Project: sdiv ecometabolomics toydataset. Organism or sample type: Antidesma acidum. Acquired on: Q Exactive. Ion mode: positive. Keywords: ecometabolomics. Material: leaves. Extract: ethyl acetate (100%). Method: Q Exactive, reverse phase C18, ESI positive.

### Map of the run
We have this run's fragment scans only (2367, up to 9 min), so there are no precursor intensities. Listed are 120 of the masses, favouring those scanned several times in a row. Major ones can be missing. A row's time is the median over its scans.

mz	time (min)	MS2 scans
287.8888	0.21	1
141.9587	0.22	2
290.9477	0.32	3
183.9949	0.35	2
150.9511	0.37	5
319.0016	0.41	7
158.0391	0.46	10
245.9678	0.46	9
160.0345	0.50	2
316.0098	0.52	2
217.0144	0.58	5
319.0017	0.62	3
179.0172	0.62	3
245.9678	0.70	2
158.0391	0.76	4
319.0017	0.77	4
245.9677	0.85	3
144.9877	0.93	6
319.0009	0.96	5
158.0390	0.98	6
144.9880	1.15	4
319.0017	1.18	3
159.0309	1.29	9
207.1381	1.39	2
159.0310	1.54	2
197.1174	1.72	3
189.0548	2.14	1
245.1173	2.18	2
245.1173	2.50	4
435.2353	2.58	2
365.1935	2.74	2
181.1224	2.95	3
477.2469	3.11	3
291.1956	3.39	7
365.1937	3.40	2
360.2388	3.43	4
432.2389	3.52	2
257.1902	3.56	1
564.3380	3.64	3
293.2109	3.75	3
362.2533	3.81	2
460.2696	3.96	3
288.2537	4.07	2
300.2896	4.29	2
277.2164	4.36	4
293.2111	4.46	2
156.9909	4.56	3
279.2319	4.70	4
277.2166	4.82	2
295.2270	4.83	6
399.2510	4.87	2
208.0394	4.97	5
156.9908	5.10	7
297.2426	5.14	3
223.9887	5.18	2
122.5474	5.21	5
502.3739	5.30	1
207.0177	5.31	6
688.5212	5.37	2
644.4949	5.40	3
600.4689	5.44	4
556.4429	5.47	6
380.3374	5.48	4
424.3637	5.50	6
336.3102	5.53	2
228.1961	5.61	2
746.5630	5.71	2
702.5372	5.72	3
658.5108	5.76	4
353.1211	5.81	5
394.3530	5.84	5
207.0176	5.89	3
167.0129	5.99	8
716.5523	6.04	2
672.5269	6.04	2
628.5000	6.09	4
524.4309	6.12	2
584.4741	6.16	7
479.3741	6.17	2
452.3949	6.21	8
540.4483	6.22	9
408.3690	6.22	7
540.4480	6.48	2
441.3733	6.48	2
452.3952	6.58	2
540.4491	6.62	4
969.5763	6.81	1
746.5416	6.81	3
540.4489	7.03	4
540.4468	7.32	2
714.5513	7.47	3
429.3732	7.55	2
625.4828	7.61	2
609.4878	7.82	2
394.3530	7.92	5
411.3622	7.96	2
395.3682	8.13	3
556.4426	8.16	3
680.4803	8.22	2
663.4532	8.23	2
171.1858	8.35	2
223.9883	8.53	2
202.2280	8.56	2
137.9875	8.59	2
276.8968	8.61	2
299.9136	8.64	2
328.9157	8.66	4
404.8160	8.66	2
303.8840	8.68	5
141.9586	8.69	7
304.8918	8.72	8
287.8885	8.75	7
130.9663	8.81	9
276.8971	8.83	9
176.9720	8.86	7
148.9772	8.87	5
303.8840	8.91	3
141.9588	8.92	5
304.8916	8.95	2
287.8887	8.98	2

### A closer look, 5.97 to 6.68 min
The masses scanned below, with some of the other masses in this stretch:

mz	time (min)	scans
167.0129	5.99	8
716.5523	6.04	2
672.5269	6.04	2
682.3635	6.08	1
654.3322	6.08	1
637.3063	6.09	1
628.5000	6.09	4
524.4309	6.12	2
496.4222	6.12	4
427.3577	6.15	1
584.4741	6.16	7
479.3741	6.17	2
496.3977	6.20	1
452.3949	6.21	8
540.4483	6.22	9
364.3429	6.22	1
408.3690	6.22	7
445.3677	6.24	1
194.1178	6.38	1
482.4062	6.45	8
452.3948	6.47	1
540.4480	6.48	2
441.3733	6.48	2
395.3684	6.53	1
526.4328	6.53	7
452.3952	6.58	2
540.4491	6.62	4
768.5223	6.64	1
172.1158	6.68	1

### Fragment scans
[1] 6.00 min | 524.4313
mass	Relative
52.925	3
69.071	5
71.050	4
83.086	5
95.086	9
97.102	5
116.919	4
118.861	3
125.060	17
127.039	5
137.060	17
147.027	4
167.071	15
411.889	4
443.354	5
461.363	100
Ion formula probably C31H58NO5+.
Peak assignments:
  69.071: C5H9+
  71.050: C4H7O+
  83.086: C6H11+
  95.086: C7H11+
  97.102: C7H13+
  125.060: C7H9O2+
  127.039: C6H7O3+
  137.060: C8H9O2+
  167.071: C9H11O3+
  443.354: C29H47O3+
  461.363: C29H49O4+

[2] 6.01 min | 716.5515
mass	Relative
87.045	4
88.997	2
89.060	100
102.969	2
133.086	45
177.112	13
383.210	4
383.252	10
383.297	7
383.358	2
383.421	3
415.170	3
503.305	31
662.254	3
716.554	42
C36H78NO12+; most likely C36H74O12 as [M+NH4]+. No structure assigned. Class: Organooxygen compounds.
Peak assignments:
  87.045: C4H7O2+
  89.060: C4H9O2+
  133.086: C6H13O3+
  177.112: C8H17O4+
  383.297: C26H39O2+
  503.305: C22H47O12+
  716.554: precursor
Candidates for C36H74O12 [M+NH4]+, with the chance of each:
  CCCCCCCCCCCCCCOCCOCCOCCOCCOCCOCCOCCOCCOCCOCCOCCO (46%)
  not listed (54%)

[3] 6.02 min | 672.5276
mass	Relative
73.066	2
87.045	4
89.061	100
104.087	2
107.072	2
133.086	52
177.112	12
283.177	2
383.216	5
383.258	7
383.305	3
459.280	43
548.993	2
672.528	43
C34H74NO11+; most likely C34H70O11 as [M+NH4]+. No structure assigned. Class: Organooxygen compounds.
Peak assignments:
  87.045: C4H7O2+
  89.061: C4H9O2+
  133.086: C6H13O3+
  177.112: C8H17O4+
  459.280: C20H43O11+
  672.528: precursor
Candidates for C34H70O11 [M+NH4]+, with the chance of each:
  CCCCCCCCCCCCCCOCCOCCOCCOCCOCCOCCOCCOCCOCCOCCO (28%)
  CCCCCCCCCCCCC(C)OCCOCCOCCOCCOCCOCCOCCOCCOCCOCCO (in silico) (5%)
  not listed (67%)

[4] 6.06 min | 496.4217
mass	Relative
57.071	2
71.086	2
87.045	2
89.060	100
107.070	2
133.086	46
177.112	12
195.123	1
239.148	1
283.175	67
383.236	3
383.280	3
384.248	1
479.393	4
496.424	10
C26H58NO7+; most likely C26H54O7 as [M+NH4]+. No structure assigned. Class: Organooxygen compounds.
Peak assignments:
  283.175: C12H27O7+
  496.424: precursor

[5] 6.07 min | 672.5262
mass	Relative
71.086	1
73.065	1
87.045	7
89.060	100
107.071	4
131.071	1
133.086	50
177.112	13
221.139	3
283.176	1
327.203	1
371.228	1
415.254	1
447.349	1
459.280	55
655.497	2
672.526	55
C34H74NO11+; most likely C34H70O11 as [M+NH4]+. No structure assigned. Class: Organooxygen compounds.
Peak assignments:
  87.045: C4H7O2+
  89.060: C4H9O2+
  133.086: C6H13O3+
  177.112: C8H17O4+
  459.280: C20H43O11+
  672.526: precursor
Candidates for C34H70O11 [M+NH4]+, with the chance of each:
  CCCCCCCCCCCCCCOCCOCCOCCOCCOCCOCCOCCOCCOCCOCCO (28%)
  CCCCCCCCCCCCC(C)OCCOCCOCCOCCOCCOCCOCCOCCOCCOCCO (in silico) (5%)
  not listed (67%)

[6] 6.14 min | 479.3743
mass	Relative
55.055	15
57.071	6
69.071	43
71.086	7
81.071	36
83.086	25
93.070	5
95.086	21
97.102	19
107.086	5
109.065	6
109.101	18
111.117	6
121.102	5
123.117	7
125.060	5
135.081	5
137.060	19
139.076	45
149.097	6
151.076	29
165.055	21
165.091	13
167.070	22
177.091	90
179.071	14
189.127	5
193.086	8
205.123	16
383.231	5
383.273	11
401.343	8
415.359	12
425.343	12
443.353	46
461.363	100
Ion formula C29H51O5+; adduct and structure open. Class: Prenol lipids.
Peak assignments:
  55.055: C4H7+
  57.071: C4H9+
  69.071: C5H9+
  71.086: C5H11+
  81.071: C6H9+
  83.086: C6H11+
  93.070: C7H9+
  95.086: C7H11+
  97.102: C7H13+
  107.086: C8H11+
  109.065: C7H9O+
  109.101: C8H13+
  111.117: C8H15+
  121.102: C9H13+
  123.117: C9H15+
  125.060: C7H9O2+
  135.081: C9H11O+
  137.060: C8H9O2+
  139.076: C8H11O2+
  149.097: C10H13O+
  151.076: C9H11O2+
  165.055: C9H9O3+
  165.091: C10H13O2+
  167.070: C9H11O3+
  177.091: C11H13O2+
  179.071: C10H11O3+
  189.127: C13H17O+
  193.086: C11H13O3+
  205.123: C13H17O2+
  401.343: C27H45O2+ (loss of C2H6O3)
  415.359: C28H47O2+ (loss of CH2O2 + H2O)
  425.343: C29H45O2+ (loss of 3 H2O)
  443.353: C29H47O3+ (loss of 2 H2O)
  461.363: C29H49O4+ (loss of H2O)

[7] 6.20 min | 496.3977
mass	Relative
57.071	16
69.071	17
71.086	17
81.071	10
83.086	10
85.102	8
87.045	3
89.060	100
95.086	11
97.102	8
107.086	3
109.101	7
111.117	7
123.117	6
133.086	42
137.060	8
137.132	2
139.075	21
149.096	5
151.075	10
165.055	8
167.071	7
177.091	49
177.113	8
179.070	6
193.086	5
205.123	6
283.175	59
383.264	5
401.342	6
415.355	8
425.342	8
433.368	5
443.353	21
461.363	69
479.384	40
Mass differences fit H2O + NH3 to 461.363. No formula scored well. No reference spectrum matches.

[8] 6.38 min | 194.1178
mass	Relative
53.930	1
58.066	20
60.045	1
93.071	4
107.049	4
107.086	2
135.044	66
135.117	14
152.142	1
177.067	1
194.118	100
Ion formula C11H16NO2+; adduct and structure open.
Peak assignments:
  58.066: C3H8N+ (loss of C8H8O2)
  93.071: C7H9+ (loss of C4H7NO2)
  107.049: C7H7O+ (loss of C4H9NO)
  135.044: C8H7O2+ (loss of C3H9N)
  135.117: C10H15+ (loss of CHNO2)
  194.118: precursor

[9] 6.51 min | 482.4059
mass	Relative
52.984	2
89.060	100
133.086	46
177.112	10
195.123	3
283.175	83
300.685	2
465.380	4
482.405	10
C25H56NO7+; most likely C25H52O7 as [M+NH4]+. No structure assigned. Class: Organooxygen compounds.
Peak assignments:
  283.175: C12H27O7+ (loss of C13H29N)
  465.380: C25H53O7+ (loss of NH3)
  482.405: precursor
Candidates for C25H52O7 [M+NH4]+, with the chance of each:
  CCCCCCCCCCCCCOCCOCCOCCOCCOCCOCCO (28%)
  CCCCCCCCCCCC(C)OCCOCCOCCOCCOCCOCCO (in silico) (6%)
  not listed (66%)

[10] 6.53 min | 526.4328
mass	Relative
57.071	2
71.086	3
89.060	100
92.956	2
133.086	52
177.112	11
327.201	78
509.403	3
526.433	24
C27H60NO8+; most likely C27H56O8 as [M+NH4]+. No structure assigned. Class: Organooxygen compounds.
Peak assignments:
  327.201: C14H31O8+ (loss of C13H29N)
  526.433: precursor
Candidates for C27H56O8 [M+NH4]+, with the chance of each:
  CCCCCCCCCCCCCOCCOCCOCCOCCOCCOCCOCCO (19%)
  CCCCCCCCCCCC(C)OCCOCCOCCOCCOCCOCCOCCO (in silico) (10%)
  not listed (71%)

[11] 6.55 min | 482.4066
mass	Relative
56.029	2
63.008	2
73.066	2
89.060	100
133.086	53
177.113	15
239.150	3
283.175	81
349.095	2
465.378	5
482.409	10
C25H56NO7+; most likely C25H52O7 as [M+NH4]+. No structure assigned. Class: Organooxygen compounds.
Peak assignments:
  283.175: C12H27O7+ (loss of C13H29N)
  465.378: C25H53O7+ (loss of NH3)
  482.409: precursor
Candidates for C25H52O7 [M+NH4]+, with the chance of each:
  CCCCCCCCCCCCCOCCOCCOCCOCCOCCOCCO (28%)
  CCCCCCCCCCCC(C)OCCOCCOCCOCCOCCOCCO (in silico) (6%)
  not listed (66%)

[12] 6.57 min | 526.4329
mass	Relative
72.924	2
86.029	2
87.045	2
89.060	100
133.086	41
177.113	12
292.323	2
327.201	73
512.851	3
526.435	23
C27H60NO8+; most likely C27H56O8 as [M+NH4]+. No structure assigned. Class: Organooxygen compounds.
Peak assignments:
  327.201: C14H31O8+ (loss of C13H29N)
  526.435: precursor
Candidates for C27H56O8 [M+NH4]+, with the chance of each:
  CCCCCCCCCCCCCOCCOCCOCCOCCOCCOCCOCCO (19%)
  CCCCCCCCCCCC(C)OCCOCCOCCOCCOCCOCCOCCO (in silico) (10%)
  not listed (71%)

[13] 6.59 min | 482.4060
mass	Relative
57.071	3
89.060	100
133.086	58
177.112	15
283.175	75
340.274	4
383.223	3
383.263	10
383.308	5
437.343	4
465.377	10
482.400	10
C25H56NO7+; most likely C25H52O7 as [M+NH4]+. No structure assigned. Class: Organooxygen compounds.
Candidates for C25H52O7 [M+NH4]+, with the chance of each:
  CCCCCCCCCCCCCOCCOCCOCCOCCOCCOCCO (28%)
  CCCCCCCCCCCC(C)OCCOCCOCCOCCOCCOCCO (in silico) (6%)
  not listed (66%)

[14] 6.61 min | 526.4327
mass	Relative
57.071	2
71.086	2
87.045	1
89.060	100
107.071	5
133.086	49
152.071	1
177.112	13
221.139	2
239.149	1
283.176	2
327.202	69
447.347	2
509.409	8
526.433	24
C27H60NO8+; most likely C27H56O8 as [M+NH4]+. No structure assigned. Class: Organooxygen compounds.
Peak assignments:
  107.071: C4H11O3+
  327.202: C14H31O8+ (loss of C13H29N)
  526.433: precursor
Candidates for C27H56O8 [M+NH4]+, with the chance of each:
  CCCCCCCCCCCCCOCCOCCOCCOCCOCCOCCOCCO (19%)
  CCCCCCCCCCCC(C)OCCOCCOCCOCCOCCOCCOCCO (in silico) (10%)
  not listed (71%)

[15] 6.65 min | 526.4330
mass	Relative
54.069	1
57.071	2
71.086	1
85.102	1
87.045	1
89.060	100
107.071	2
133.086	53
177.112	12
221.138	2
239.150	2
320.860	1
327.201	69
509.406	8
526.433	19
C27H60NO8+; most likely C27H56O8 as [M+NH4]+. No structure assigned. Class: Organooxygen compounds.
Peak assignments:
  327.201: C14H31O8+ (loss of C13H29N)
  509.406: C27H57O8+ (loss of NH3)
  526.433: precursor
Candidates for C27H56O8 [M+NH4]+, with the chance of each:
  CCCCCCCCCCCCCOCCOCCOCCOCCOCCOCCOCCO (19%)
  CCCCCCCCCCCC(C)OCCOCCOCCOCCOCCOCCOCCO (in silico) (10%)
  not listed (71%)

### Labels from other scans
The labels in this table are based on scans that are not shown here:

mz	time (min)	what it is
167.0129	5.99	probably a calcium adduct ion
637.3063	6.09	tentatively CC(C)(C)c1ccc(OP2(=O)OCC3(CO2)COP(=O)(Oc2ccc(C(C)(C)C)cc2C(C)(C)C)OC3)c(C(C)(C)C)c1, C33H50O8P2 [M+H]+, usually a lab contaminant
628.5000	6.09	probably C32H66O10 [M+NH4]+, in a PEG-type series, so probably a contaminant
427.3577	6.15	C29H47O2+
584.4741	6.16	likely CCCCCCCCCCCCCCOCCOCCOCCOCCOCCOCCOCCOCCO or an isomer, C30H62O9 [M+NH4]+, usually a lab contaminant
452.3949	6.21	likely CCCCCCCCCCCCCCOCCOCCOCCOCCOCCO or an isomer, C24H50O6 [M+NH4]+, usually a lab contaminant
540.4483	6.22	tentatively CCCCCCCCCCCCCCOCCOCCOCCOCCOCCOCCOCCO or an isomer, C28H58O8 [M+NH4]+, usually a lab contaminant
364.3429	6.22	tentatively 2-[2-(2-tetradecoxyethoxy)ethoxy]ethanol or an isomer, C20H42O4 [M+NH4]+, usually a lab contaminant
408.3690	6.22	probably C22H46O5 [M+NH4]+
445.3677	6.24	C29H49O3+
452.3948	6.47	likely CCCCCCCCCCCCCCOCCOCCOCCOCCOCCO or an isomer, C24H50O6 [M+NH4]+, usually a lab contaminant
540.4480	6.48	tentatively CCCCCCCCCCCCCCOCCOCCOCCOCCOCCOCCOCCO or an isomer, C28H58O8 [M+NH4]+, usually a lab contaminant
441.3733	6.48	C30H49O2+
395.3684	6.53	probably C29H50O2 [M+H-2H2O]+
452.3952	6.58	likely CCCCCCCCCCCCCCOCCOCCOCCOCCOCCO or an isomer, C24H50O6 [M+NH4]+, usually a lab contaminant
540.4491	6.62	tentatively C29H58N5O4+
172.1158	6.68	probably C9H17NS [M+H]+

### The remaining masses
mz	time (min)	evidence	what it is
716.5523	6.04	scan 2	probably C36H74O12 [M+NH4]+, in a PEG-type series, so probably a contaminant
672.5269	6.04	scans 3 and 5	probably C34H70O11 [M+NH4]+, in a PEG-type series, so probably a contaminant
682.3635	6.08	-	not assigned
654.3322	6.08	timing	probably [M+NH4]+ of the molecule that gives 637.3063 (C33H50O8P2), usually a lab contaminant
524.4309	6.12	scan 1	tentatively C31H58NO5+
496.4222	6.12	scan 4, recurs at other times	probably C26H54O7 [M+NH4]+ (perhaps background, or a peak's tail)
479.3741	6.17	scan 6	C29H51O5+
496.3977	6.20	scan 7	not assigned
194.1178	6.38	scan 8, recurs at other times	C11H16NO2+ (perhaps background, or a peak's tail)
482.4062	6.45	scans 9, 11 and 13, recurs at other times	probably C25H52O7 [M+NH4]+ (perhaps background, or a peak's tail)
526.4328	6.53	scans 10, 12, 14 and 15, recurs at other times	probably C27H56O8 [M+NH4]+ (perhaps background, or a peak's tail)
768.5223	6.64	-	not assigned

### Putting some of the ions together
- At 6.09 min, 2 masses probably come from one molecule, tentatively CC(C)(C)c1ccc(OP2(=O)OCC3(CO2)COP(=O)(Oc2ccc(C(C)(C)C)cc2C(C)(C)C)OC3)c(C(C)(C)C)c1 (C33H50O8P2), usually a lab contaminant: 637.3063 [M+H]+ and 654.3322 [M+NH4]+.